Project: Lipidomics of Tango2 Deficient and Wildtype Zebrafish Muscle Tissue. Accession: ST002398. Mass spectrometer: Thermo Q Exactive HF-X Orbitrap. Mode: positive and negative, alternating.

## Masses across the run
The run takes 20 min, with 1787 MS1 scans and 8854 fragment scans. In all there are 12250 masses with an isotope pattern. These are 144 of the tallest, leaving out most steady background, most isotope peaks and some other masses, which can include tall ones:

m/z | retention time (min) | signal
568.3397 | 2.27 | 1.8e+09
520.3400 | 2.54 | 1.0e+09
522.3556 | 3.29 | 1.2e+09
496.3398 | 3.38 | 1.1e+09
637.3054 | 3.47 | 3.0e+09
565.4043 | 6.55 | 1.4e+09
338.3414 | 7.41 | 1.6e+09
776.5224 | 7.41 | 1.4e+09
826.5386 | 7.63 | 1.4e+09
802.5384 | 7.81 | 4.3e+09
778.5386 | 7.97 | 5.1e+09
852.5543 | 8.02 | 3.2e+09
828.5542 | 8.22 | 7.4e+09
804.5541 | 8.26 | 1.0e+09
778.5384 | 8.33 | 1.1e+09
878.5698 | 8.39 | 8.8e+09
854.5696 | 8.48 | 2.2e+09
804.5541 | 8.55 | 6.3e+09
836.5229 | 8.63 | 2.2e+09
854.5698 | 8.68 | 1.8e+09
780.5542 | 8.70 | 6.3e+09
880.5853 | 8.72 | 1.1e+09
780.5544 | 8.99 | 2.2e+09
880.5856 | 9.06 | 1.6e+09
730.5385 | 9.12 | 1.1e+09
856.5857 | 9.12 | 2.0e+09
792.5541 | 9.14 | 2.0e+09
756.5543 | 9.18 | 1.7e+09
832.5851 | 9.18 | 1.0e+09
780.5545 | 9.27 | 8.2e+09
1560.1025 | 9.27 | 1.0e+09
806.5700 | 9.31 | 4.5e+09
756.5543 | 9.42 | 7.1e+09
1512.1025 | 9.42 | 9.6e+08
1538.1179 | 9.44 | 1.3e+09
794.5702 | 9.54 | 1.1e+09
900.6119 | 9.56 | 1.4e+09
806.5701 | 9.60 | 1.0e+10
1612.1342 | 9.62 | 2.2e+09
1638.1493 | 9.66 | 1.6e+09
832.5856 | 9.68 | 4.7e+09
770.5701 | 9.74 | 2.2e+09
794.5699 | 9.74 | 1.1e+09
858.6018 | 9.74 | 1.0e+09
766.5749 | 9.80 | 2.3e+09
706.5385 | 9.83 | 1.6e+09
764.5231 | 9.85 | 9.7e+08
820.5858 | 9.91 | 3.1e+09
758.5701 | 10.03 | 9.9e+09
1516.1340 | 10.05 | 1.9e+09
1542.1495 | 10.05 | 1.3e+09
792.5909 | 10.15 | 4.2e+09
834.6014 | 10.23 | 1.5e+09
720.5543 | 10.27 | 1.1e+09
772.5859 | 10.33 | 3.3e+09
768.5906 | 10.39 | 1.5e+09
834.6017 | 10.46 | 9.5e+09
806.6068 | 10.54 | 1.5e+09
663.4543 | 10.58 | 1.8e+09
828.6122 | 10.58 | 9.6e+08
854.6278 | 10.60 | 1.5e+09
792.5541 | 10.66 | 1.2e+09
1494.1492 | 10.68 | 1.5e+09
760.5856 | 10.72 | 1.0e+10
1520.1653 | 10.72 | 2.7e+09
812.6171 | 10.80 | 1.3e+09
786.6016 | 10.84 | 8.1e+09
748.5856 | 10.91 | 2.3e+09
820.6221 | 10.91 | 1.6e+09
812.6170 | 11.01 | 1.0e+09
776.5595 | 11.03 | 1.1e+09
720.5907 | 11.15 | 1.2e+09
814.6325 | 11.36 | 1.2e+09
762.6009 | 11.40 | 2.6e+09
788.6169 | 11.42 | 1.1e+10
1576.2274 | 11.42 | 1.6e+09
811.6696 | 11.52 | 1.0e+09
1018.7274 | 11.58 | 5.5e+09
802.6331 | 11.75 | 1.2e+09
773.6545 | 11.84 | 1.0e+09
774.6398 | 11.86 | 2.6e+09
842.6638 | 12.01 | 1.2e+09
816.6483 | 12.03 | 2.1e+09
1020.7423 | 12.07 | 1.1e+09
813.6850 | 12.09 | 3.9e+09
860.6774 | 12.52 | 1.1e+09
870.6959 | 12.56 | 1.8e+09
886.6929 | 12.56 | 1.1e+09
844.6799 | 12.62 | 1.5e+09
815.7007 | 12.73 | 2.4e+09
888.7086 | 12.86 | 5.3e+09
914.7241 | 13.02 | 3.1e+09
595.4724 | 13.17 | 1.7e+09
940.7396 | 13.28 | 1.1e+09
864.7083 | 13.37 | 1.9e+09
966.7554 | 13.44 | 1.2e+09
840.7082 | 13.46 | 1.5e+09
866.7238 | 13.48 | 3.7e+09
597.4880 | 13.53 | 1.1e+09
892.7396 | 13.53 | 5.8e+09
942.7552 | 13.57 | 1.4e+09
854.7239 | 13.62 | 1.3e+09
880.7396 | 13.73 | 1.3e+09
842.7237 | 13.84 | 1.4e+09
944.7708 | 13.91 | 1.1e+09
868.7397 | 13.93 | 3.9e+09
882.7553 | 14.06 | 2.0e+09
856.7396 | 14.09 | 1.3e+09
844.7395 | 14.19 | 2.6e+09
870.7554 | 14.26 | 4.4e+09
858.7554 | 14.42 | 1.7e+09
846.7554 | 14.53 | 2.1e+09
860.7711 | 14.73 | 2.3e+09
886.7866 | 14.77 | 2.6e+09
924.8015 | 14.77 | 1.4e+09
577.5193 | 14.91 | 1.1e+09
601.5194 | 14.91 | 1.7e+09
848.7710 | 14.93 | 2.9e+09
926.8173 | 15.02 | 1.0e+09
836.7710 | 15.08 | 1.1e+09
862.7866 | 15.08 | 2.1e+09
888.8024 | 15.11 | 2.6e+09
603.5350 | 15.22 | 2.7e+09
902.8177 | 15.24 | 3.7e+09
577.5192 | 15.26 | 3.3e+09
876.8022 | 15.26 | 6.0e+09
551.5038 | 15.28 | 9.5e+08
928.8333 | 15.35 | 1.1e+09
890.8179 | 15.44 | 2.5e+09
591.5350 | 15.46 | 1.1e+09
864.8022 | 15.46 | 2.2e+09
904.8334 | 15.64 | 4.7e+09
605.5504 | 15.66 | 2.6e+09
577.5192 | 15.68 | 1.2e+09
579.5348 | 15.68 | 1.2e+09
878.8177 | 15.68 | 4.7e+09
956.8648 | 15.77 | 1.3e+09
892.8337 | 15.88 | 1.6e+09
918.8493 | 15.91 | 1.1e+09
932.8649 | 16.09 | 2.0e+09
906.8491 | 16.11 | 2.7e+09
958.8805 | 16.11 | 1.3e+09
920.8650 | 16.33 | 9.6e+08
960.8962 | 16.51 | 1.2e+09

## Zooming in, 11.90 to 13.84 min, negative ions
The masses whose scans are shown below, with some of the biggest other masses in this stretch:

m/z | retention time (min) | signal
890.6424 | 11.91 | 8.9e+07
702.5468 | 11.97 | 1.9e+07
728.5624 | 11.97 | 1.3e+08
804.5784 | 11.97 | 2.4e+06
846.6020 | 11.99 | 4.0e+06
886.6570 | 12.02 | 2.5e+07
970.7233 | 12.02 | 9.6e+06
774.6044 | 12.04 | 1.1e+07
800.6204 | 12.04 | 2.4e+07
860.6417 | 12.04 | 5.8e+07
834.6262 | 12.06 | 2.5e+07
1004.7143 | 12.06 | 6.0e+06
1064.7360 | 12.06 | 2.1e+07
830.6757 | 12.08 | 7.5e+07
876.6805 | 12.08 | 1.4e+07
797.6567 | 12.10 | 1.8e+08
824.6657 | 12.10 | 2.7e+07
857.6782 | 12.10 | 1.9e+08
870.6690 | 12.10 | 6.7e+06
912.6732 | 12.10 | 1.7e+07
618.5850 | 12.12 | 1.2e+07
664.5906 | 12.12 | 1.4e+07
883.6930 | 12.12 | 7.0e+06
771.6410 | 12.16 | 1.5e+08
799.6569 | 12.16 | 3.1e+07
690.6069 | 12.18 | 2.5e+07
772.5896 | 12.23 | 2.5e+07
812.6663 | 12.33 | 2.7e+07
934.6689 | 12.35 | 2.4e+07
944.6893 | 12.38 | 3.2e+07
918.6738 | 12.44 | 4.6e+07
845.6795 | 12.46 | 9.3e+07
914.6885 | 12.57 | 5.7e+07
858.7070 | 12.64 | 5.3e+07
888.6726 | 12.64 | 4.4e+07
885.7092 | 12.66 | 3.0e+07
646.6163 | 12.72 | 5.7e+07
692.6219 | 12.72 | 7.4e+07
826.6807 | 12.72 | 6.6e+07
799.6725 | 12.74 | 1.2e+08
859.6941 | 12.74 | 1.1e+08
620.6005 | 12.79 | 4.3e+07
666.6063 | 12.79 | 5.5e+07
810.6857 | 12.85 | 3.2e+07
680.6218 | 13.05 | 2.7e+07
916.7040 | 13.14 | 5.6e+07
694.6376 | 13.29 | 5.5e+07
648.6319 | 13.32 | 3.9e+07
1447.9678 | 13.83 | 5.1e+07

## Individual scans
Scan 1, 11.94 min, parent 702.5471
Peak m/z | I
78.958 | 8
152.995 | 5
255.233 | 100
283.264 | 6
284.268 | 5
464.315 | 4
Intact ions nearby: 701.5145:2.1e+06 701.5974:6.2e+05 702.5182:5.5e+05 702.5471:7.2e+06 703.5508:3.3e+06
C39H77NO7P-; most likely C39H78NO7P as [M-H]-. No structure assigned. Estimated probability 0.98.
Peak assignments: 255.233: C16H31O2-

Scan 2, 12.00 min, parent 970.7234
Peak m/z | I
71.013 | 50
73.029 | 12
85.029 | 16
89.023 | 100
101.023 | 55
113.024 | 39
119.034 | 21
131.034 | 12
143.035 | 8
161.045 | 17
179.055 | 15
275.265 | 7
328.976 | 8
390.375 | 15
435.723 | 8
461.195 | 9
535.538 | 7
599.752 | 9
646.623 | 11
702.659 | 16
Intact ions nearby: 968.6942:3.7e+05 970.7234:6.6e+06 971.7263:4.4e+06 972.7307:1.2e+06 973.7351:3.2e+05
Ion formula C54H100NO13-; adduct and structure open. This scan alone may not settle the call.

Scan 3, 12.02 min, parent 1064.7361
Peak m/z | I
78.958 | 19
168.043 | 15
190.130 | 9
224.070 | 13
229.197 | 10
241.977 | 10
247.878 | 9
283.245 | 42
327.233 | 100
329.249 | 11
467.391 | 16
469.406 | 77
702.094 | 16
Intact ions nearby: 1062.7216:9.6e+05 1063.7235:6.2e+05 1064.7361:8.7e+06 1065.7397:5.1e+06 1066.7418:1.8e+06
C63H103NO10P-; most likely C62H102NO8P as [M+HCOO]-. No structure assigned. This scan alone may not settle the call. Estimated probability 0.77.
Peak assignments: 168.043: C4H11NO4P- | 224.070: C7H15NO5P- | 229.197: C17H25- | 283.245: C21H31- | 327.233: C22H31O2- | 329.249: C22H33O2- | 469.406: C32H53O2-

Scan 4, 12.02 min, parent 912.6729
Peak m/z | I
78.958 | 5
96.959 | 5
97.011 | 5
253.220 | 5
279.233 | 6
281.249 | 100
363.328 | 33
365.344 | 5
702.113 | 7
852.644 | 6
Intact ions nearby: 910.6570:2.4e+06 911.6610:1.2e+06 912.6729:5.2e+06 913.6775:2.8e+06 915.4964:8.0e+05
Tentatively the lipid PC 42:3 (C50H94NO8P, [M+HCOO]-). This scan alone may not settle the call. Estimated probability 0.66.
Peak assignments: 279.233: C18H31O2- | 281.249: C18H33O2- | 363.328: C24H43O2- | 365.344: C24H45O2-

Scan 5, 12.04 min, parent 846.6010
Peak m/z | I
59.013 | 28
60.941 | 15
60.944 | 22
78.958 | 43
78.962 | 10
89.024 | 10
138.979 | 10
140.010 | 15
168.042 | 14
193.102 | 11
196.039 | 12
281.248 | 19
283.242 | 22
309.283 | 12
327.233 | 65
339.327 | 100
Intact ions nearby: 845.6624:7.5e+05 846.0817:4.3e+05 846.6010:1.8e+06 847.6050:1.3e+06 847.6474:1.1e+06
Fragments are those of a phosphatidylethanolamine. Mass fits PE 22:0_22:6, C49H86NO8P, as [M-H]-.
Peak assignments: 193.102: C8H18O3P- | 196.039: C5H11NO5P- | 327.233: C22H31O2-

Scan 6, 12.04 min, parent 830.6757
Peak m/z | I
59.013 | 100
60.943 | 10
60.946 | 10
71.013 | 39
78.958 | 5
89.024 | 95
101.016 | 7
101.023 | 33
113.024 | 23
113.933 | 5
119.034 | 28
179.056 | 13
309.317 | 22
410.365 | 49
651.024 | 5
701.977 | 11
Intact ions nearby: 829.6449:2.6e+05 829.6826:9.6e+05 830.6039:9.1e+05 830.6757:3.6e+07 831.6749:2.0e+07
Ion formula probably C47H92NO10-. This ion alone may not settle the call.

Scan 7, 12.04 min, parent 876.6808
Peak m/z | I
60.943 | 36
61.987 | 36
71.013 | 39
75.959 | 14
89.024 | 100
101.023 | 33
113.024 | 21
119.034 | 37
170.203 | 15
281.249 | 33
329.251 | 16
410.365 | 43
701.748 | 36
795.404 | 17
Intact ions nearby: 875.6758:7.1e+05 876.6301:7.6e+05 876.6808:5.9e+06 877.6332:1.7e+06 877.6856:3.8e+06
Ion formula probably C48H94NO12-. This scan alone may not settle the call.

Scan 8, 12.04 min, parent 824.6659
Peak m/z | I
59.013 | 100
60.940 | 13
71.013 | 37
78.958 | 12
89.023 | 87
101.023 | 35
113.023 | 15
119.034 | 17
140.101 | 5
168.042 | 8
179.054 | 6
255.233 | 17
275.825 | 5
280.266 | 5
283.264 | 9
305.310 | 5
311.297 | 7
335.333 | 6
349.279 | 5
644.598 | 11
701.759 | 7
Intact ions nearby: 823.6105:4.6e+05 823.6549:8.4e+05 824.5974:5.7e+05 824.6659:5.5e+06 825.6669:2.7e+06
Ion formula C48H90NO9-; adduct and structure open.

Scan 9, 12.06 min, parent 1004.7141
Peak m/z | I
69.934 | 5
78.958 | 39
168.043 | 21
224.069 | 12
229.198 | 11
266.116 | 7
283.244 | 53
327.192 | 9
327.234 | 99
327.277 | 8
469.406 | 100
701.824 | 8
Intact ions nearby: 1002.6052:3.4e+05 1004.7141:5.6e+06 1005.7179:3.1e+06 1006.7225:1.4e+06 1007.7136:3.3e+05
Ion formula probably C61H99NO8P-. This ion alone may not settle the call. Estimated probability 0.77.
Peak assignments: 168.043: C8H8O4-• | 229.198: C17H25- | 283.244: C21H31- | 327.234: C22H31O2- | 469.406: C32H53O2-

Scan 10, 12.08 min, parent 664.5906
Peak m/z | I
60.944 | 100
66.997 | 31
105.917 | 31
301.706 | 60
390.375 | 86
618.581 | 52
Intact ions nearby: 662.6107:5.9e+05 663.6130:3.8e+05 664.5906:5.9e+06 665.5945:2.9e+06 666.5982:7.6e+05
Ion formula probably C41H78NO5-. This scan alone may not settle the call. Much of the strong signal is not assigned to this ion.

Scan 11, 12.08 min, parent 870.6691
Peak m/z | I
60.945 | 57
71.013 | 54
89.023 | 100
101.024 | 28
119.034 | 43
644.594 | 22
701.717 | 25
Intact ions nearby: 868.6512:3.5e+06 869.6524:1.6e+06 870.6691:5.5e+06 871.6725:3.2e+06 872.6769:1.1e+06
Ion formula probably C49H92NO11-.

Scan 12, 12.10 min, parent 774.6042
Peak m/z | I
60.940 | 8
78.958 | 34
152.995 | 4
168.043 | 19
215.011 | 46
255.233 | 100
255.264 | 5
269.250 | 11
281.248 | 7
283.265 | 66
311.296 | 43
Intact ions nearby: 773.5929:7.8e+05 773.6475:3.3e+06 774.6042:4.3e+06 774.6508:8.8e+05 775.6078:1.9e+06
C43H85NO8P-; most likely C43H86NO8P as [M-H]-. No structure assigned. Estimated probability 0.88.
Peak assignments: 168.043: C4H11NO4P- | 255.233: C16H31O2- | 269.250: C17H33O2- | 283.265: C18H35O2- | 311.296: C20H39O2-

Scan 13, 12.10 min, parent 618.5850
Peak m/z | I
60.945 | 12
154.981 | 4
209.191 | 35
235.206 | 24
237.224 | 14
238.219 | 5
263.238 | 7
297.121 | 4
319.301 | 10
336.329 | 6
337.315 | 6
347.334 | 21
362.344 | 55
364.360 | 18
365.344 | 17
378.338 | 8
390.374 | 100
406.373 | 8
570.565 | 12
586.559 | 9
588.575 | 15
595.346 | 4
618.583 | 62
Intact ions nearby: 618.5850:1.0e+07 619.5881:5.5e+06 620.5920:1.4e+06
Ion formula C40H76NO3-; adduct and structure open. Estimated probability 1.00.
Peak assignments: 209.191: C14H25O- | 237.224: C16H29O- | 238.219: C15H28NO- | 263.238: C18H31O- | 336.329: C22H42NO- | 347.334: C24H43O- | 362.344: C24H44NO- | 364.360: C24H46NO- | 365.344: C24H45O2- | 570.565: C39H72NO- (CH4O2 lost) | 586.559: C39H72NO2- (CH4O lost) | 588.575: C39H74NO2- (CH2O lost) | 618.583: C40H76NO3- precursor

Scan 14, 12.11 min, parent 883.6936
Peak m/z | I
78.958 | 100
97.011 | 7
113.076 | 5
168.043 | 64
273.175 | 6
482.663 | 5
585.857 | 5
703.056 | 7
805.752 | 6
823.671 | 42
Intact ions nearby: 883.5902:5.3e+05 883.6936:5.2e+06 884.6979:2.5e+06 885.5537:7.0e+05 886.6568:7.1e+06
[M+HCOO]- of SM 44:3;O2, C49H95N2O6P (rule-based lipid annotation). Only the total of carbons and double bonds is known.
Peak assignments: 168.043: C8H8O4-• | 823.671: C48H92N2O6P- (C2H4O2 lost)

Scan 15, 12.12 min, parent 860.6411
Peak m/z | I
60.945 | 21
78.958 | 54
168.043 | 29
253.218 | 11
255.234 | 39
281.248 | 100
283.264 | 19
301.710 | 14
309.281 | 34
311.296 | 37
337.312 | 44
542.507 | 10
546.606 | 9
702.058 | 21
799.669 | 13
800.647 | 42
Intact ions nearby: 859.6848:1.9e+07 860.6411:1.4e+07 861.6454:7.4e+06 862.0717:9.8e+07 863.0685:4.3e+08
Ion formula probably C48H91ClNO9-. This ion alone may not settle the call.

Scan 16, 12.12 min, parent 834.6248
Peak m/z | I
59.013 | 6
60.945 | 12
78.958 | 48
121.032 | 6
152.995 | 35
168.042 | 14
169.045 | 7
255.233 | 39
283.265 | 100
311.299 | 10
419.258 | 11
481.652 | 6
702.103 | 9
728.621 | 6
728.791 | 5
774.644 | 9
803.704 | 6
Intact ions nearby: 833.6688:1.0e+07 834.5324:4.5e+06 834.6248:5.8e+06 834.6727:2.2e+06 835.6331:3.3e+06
Probably PC 35:0, C43H86NO8P, as [M+CH3COO]-. This ion alone may not settle the call. Estimated probability 0.76. The spectrum may be mixed.
Peak assignments: 255.233: C16H31O2- | 283.265: C18H35O2- | 419.258: C21H40O6P-

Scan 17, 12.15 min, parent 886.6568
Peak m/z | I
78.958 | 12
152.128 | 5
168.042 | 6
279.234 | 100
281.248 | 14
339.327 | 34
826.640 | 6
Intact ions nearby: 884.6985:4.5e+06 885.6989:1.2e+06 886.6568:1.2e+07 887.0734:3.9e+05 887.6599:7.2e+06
The fragments point to phosphatidylcholine: PC 18:2_22:0, C48H92NO8P, [M+HCOO]-. Chain lengths come from the fragments; sn-positions and double-bond positions are open.
Peak assignments: 279.234: C18H31O2- | 826.640: C47H89NO8P- (C2H4O2 lost)

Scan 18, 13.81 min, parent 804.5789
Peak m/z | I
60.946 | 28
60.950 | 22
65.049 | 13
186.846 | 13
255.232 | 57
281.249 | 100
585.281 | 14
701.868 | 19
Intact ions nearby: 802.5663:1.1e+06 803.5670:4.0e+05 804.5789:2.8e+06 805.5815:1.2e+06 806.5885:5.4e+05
Ion formula C43H83NO10P-; adduct and structure open. This scan alone may not settle the call.

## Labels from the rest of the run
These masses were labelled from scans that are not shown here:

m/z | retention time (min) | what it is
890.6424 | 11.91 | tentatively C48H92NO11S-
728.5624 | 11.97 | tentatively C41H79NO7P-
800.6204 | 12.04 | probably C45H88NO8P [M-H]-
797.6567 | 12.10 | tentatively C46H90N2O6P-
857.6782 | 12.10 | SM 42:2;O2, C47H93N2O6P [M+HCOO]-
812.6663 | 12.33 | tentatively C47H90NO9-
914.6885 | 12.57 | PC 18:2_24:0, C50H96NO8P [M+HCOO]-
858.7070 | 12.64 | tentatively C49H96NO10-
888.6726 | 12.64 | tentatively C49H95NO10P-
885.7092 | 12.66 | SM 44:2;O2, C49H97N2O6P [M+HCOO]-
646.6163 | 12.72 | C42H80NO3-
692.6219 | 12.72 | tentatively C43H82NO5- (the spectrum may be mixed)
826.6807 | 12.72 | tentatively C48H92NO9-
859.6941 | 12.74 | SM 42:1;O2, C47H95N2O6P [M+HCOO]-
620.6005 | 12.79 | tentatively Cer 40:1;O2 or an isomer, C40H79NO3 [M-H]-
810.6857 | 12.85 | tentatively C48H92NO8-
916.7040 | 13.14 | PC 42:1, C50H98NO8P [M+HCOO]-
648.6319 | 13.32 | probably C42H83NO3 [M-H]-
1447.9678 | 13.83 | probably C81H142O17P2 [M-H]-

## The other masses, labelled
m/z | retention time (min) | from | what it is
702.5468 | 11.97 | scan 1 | probably C39H78NO7P [M-H]-
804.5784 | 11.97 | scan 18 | probably C43H83NO10P-
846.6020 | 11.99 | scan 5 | PE 22:0_22:6, C49H86NO8P [M-H]-
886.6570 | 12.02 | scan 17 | PC 18:2_22:0, C48H92NO8P [M+HCOO]-
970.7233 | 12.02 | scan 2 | probably C54H100NO13-
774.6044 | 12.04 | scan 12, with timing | probably [M-H]- of the molecule that gives 834.6262 (likely PC 35:0)
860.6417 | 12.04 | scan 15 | tentatively C48H91ClNO9-
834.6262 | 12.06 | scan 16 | likely PC 35:0, C43H86NO8P [M+CH3COO]- (the spectrum may be mixed)
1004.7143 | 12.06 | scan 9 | tentatively C61H99NO8P-
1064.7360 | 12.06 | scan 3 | probably C62H102NO8P [M+HCOO]-
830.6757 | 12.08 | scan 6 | tentatively C47H92NO10-
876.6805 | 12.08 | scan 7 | tentatively C48H94NO12-
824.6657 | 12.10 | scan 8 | probably C48H90NO9-
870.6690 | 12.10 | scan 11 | tentatively C49H92NO11-
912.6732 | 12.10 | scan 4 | tentatively PC 42:3, C50H94NO8P [M+HCOO]-
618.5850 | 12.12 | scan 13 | C40H76NO3-
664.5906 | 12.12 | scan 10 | tentatively C41H78NO5- (the spectrum may be mixed)
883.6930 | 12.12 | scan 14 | SM 44:3;O2, C49H95N2O6P [M+HCOO]-
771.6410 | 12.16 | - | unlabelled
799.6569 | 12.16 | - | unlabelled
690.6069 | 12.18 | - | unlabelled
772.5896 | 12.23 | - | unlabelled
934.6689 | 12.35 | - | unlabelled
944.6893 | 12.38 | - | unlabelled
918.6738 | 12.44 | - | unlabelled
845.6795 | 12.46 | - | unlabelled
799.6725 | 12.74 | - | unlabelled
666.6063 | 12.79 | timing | probably [M+HCOO]- of the molecule that gives 620.6005 (tentatively Cer 40:1;O2 or an isomer)
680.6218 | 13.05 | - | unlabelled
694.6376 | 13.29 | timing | probably [M+HCOO]- of the molecule that gives 648.6319 (C42H83NO3)

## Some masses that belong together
- At 12.06 min, 2 masses probably come from one molecule, likely PC 35:0 (C43H86NO8P): 834.6262 [M+CH3COO]- and 774.6044 [M-H]-.
- At 12.79 min, 2 masses probably come from one molecule, tentatively Cer 40:1;O2 or an isomer (C40H79NO3): 620.6005 [M-H]- and 666.6063 [M+HCOO]-.
- At 13.32 min, 2 masses probably come from one molecule, C42H83NO3: 648.6319 [M-H]- and 694.6376 [M+HCOO]-.